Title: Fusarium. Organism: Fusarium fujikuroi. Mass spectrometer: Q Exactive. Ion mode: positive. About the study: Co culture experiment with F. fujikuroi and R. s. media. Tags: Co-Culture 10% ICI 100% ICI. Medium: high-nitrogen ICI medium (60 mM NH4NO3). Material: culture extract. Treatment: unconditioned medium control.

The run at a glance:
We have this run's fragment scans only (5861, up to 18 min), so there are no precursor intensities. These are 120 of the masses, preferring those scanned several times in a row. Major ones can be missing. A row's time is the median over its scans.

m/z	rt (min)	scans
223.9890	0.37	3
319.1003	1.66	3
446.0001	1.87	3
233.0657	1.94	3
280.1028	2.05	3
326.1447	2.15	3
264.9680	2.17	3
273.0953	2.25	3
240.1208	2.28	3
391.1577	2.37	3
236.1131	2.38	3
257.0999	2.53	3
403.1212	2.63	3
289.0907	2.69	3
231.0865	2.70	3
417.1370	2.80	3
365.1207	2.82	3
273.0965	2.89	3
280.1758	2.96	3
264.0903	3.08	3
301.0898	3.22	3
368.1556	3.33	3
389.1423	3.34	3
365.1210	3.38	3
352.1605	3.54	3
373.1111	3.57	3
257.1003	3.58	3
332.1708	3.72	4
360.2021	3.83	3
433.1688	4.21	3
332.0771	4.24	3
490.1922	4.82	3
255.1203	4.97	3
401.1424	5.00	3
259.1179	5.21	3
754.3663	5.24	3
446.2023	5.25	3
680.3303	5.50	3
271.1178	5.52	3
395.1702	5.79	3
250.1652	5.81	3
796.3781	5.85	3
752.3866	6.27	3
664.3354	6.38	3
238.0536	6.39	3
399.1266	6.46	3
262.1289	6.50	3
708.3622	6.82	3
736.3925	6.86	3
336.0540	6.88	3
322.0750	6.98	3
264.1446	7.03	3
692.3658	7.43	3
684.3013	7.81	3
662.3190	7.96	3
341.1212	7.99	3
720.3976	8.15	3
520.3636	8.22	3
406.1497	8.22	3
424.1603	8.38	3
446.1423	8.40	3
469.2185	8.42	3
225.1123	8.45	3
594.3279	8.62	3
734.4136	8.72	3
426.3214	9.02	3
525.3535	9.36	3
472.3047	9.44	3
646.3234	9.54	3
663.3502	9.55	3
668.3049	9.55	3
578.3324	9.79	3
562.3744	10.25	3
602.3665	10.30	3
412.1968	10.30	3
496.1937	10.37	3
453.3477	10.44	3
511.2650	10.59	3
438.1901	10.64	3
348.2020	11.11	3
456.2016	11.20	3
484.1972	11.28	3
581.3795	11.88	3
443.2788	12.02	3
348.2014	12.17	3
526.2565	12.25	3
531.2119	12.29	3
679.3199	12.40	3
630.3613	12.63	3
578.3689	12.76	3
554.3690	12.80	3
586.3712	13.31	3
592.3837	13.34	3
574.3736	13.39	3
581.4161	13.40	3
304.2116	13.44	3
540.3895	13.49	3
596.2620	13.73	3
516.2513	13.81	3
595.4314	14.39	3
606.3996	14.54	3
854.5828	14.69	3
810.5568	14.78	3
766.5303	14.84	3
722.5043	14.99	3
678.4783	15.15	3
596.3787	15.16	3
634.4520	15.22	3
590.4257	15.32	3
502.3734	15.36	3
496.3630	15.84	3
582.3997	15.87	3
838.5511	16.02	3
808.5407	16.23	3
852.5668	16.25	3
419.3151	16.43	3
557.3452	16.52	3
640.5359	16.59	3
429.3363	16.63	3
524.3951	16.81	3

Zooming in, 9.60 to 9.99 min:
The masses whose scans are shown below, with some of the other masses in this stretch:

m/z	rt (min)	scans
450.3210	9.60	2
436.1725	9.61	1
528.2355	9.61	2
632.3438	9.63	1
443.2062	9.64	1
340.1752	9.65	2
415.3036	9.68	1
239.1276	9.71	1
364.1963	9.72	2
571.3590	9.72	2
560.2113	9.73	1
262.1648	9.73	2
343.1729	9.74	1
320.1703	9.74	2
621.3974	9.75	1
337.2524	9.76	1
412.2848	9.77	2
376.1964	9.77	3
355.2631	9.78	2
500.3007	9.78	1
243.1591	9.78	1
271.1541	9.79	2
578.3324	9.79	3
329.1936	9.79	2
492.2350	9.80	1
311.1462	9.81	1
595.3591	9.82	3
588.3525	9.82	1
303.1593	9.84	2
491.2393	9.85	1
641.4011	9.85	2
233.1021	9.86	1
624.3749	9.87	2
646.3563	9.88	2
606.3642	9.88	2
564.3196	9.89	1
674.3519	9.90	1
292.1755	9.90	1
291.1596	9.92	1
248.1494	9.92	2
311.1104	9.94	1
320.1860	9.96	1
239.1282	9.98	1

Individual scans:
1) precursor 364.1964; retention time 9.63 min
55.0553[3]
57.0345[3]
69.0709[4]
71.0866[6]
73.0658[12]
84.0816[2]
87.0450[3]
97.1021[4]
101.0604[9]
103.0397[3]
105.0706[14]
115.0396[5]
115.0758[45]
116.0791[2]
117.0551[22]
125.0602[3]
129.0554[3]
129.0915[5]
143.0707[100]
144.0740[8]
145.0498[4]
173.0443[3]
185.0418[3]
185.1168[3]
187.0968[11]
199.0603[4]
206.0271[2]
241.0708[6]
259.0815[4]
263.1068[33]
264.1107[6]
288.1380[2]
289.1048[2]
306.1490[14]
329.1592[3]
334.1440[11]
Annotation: Ion C16H30NO8+, likely [M+NH4]+ of C16H26O8; structure open.

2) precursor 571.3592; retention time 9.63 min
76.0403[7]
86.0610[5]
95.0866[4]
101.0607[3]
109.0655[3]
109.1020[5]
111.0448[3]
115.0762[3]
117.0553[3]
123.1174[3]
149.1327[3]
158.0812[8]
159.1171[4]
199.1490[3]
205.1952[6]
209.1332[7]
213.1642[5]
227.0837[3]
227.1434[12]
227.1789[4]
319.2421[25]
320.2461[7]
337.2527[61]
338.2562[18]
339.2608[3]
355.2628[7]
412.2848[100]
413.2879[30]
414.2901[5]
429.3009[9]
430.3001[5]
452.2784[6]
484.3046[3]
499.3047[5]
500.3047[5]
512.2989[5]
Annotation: Ion formula probably C29H51N2O9+.

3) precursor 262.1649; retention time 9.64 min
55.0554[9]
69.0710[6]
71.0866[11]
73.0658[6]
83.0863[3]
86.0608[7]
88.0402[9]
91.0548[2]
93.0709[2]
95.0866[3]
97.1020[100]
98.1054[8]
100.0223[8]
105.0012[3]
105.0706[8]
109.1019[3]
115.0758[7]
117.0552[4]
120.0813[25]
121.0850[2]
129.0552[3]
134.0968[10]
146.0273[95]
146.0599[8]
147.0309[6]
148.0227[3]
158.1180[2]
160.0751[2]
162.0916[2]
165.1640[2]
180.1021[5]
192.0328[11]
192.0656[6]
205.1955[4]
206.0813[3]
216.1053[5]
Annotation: Small ions: 115.0758 C6H11O2+, 105.0706 C8H9+, 97.1020 C7H13+, 88.0402 C3H6NO2+, 86.0608 C4H8NO+. No confident formula. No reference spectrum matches.

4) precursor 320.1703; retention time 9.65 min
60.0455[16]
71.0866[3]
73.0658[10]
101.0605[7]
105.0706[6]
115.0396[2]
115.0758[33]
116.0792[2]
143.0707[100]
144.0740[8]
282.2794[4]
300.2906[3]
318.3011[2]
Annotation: Fragments: 115.0758 C6H11O2+, 101.0605 C5H9O2+, 73.0658 C4H9O+. Ion C14H26NO7+, likely [M+NH4]+ of C14H22O7; structure open.

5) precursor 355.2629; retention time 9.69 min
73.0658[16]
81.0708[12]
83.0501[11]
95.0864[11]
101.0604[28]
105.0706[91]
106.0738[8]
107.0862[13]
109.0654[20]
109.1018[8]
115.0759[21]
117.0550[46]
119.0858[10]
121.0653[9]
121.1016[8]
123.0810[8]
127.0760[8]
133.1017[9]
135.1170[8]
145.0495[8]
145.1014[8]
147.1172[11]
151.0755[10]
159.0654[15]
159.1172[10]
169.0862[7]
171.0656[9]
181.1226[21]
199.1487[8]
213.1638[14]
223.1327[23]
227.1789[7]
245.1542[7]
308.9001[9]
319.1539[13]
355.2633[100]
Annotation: The ion is C24H35O2+. May be an in-source fragment.

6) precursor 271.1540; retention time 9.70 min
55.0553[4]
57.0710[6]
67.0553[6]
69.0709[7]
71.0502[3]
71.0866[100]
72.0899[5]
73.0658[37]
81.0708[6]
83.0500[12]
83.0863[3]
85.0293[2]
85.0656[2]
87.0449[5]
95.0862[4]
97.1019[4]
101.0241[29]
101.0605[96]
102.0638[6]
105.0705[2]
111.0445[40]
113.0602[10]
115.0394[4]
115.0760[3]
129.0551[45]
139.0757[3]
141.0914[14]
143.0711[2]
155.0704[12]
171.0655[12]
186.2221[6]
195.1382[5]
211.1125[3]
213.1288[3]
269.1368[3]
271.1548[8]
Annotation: Peaks explained: 129.0551 C6H9O3+, 111.0445 C6H7O2+, 101.0605 C5H9O2+, 71.0866 C5H11+. Ion formula probably C14H23O5+.

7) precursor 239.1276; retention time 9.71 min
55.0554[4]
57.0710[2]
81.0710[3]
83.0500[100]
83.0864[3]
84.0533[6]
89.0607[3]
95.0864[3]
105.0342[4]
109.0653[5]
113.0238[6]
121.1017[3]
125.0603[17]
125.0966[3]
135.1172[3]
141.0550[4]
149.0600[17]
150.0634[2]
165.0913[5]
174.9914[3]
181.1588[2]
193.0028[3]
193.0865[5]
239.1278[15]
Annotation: Ion C13H19O4+, likely [M+H]+ of C13H18O4; structure open.

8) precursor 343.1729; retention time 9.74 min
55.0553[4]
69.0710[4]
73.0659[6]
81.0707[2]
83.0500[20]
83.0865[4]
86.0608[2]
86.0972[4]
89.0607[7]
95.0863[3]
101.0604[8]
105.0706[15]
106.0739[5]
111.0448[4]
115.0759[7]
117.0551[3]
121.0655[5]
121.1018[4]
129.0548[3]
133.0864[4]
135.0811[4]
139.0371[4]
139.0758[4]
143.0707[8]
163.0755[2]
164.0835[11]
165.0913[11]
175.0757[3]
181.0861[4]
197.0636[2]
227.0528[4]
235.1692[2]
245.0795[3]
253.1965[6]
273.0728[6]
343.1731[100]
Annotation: Small ions: 115.0759 C6H11O2+, 105.0706 C8H9+, 101.0604 C5H9O2+, 89.0607 C4H9O2+, 83.0500 C5H7O+. No confident formula. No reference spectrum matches.

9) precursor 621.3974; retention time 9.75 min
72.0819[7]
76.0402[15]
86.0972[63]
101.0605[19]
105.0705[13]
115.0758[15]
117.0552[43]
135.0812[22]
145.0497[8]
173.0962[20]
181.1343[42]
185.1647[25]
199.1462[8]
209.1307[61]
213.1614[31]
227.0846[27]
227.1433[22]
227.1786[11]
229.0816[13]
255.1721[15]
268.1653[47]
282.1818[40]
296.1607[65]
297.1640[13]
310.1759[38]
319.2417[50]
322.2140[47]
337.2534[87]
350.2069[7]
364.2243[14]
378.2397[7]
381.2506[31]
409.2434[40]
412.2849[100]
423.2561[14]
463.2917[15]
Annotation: Small ions: 135.0812 C9H11O+, 117.0552 C5H9O3+, 115.0758 C6H11O2+, 101.0605 C5H9O2+, 86.0972 C5H12N+. No confident formula. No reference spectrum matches.

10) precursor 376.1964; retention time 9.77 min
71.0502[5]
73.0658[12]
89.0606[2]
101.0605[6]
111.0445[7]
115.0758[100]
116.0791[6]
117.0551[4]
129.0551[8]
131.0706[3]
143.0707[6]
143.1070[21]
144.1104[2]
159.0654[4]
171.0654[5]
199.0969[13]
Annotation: Ion formula probably C17H30NO8+.

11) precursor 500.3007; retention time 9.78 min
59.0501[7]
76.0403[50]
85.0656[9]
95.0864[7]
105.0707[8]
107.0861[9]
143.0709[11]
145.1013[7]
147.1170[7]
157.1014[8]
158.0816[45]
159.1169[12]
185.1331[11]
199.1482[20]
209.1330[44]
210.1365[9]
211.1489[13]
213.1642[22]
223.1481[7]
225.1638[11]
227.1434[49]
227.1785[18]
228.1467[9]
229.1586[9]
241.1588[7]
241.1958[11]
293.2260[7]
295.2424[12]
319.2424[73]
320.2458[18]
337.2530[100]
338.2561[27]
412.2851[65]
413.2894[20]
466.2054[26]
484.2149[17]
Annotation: Small ions: 159.1169 C12H15+, 158.0816 C7H12NO3+, 107.0861 C8H11+, 85.0656 C5H9O+, 76.0403 C2H6NO2+. Candidate ion formulas, none certain: C29H42NO6+ 0.71. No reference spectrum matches.

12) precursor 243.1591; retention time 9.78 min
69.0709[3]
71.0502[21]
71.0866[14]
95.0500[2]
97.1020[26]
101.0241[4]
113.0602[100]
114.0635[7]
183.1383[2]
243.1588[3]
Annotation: Mass differences fit C6H10O4 to 97.1020. Peaks explained: 113.0602 C6H9O2+, 97.1020 C7H13+, 71.0502 C4H7O+. Ion C13H23O4+, likely [M+H]+ of C13H22O4; structure open.

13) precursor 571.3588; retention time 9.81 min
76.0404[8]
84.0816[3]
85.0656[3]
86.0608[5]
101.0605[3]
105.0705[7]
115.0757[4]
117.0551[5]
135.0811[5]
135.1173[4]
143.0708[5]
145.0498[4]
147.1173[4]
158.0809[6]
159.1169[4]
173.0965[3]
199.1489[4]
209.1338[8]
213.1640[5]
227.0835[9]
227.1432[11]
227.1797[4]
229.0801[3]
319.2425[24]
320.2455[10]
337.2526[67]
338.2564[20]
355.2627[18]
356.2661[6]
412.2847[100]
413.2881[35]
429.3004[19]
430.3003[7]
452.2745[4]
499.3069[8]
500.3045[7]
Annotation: Ion formula probably C29H51N2O9+.

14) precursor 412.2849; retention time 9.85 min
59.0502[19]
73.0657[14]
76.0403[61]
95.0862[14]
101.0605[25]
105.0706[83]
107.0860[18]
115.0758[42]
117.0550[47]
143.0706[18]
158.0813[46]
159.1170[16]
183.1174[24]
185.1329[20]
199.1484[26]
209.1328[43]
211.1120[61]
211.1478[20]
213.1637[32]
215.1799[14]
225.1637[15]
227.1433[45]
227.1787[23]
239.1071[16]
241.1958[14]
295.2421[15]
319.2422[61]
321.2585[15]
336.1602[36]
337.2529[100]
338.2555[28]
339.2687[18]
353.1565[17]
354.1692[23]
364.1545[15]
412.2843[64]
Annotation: The ion is C26H38NO3+. This ion alone may not settle the call.

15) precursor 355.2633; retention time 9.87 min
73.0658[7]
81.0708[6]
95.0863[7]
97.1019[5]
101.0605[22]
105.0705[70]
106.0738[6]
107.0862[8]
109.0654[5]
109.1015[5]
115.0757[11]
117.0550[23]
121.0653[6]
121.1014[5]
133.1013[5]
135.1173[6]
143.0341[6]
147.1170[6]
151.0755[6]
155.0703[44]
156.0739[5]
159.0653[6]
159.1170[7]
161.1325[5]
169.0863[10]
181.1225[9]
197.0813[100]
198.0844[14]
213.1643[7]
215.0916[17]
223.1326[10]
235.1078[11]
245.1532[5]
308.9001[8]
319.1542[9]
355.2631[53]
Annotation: Ion C24H35O2+, likely [M+H-2H2O]+ of C24H38O4; structure open. Some main peaks are unassigned, so the spectrum may be mixed.

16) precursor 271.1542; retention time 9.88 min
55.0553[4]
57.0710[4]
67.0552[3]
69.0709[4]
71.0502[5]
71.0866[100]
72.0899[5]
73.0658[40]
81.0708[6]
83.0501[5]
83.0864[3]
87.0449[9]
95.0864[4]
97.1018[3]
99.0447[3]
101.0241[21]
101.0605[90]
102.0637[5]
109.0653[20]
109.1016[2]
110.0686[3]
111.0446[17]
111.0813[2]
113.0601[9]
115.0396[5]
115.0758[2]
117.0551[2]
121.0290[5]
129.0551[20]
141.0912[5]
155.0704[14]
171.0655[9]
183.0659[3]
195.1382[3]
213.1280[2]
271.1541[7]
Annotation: Ion formula probably C14H23O5+.

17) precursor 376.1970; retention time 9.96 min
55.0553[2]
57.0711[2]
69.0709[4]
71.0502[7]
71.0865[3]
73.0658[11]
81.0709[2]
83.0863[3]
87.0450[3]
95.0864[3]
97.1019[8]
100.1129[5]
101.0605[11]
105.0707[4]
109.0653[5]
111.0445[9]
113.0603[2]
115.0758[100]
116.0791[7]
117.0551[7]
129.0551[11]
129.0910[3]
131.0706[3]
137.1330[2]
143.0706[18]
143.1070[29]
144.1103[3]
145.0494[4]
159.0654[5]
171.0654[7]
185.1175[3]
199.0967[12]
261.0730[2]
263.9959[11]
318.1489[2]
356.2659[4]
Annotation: Ion formula probably C17H30NO8+.

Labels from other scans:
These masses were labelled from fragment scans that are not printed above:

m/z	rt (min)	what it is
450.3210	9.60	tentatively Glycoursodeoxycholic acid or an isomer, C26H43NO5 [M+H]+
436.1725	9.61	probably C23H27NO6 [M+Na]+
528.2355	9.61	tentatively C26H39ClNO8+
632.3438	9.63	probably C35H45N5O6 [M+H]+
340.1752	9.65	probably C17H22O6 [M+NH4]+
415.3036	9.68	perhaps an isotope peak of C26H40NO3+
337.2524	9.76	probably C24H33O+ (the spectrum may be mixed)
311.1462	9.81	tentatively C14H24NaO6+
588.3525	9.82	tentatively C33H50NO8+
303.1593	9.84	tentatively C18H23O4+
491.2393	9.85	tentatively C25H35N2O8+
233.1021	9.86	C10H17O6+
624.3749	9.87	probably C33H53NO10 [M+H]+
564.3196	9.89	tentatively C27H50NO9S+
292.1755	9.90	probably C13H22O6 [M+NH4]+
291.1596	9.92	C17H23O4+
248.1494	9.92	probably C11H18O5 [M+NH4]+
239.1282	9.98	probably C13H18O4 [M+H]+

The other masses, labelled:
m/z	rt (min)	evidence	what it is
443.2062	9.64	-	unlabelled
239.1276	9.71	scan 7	probably C13H18O4 [M+H]+
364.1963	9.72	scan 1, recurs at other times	probably C16H26O8 [M+NH4]+ (perhaps background, or a peak's tail)
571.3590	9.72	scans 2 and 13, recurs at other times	tentatively C29H51N2O9+ (perhaps background, or a peak's tail)
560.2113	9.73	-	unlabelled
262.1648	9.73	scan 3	unlabelled
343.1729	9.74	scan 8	unlabelled
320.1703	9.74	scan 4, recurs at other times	probably C14H22O7 [M+NH4]+ (perhaps background, or a peak's tail)
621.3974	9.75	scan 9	unlabelled
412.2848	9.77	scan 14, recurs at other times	probably C26H38NO3+ (perhaps background, or a peak's tail)
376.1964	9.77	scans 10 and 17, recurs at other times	tentatively C17H30NO8+ (perhaps background, or a peak's tail)
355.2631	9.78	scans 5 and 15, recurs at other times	probably C24H38O4 [M+H-2H2O]+ (the spectrum may be mixed) (perhaps background, or a peak's tail)
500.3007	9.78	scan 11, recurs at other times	unlabelled (perhaps background, or a peak's tail)
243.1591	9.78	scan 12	probably C13H22O4 [M+H]+
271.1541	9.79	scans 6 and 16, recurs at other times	tentatively C14H23O5+ (perhaps background, or a peak's tail)
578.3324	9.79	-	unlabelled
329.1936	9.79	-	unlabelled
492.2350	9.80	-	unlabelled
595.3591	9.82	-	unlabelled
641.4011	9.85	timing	probably [M+NH4]+ of the molecule that gives 624.3749 (C33H53NO10)
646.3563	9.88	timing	probably [M+Na]+ of the molecule that gives 624.3749 (C33H53NO10)
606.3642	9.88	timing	probably [M+H-H2O]+ of the molecule that gives 624.3749 (C33H53NO10)
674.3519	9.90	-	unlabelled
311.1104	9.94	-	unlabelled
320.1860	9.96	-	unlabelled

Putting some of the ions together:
- At 9.87 min, 4 masses probably come from one molecule, C33H53NO10: 624.3749 [M+H]+, 646.3563 [M+Na]+, 641.4011 [M+NH4]+ and 606.3642 [M+H-H2O]+.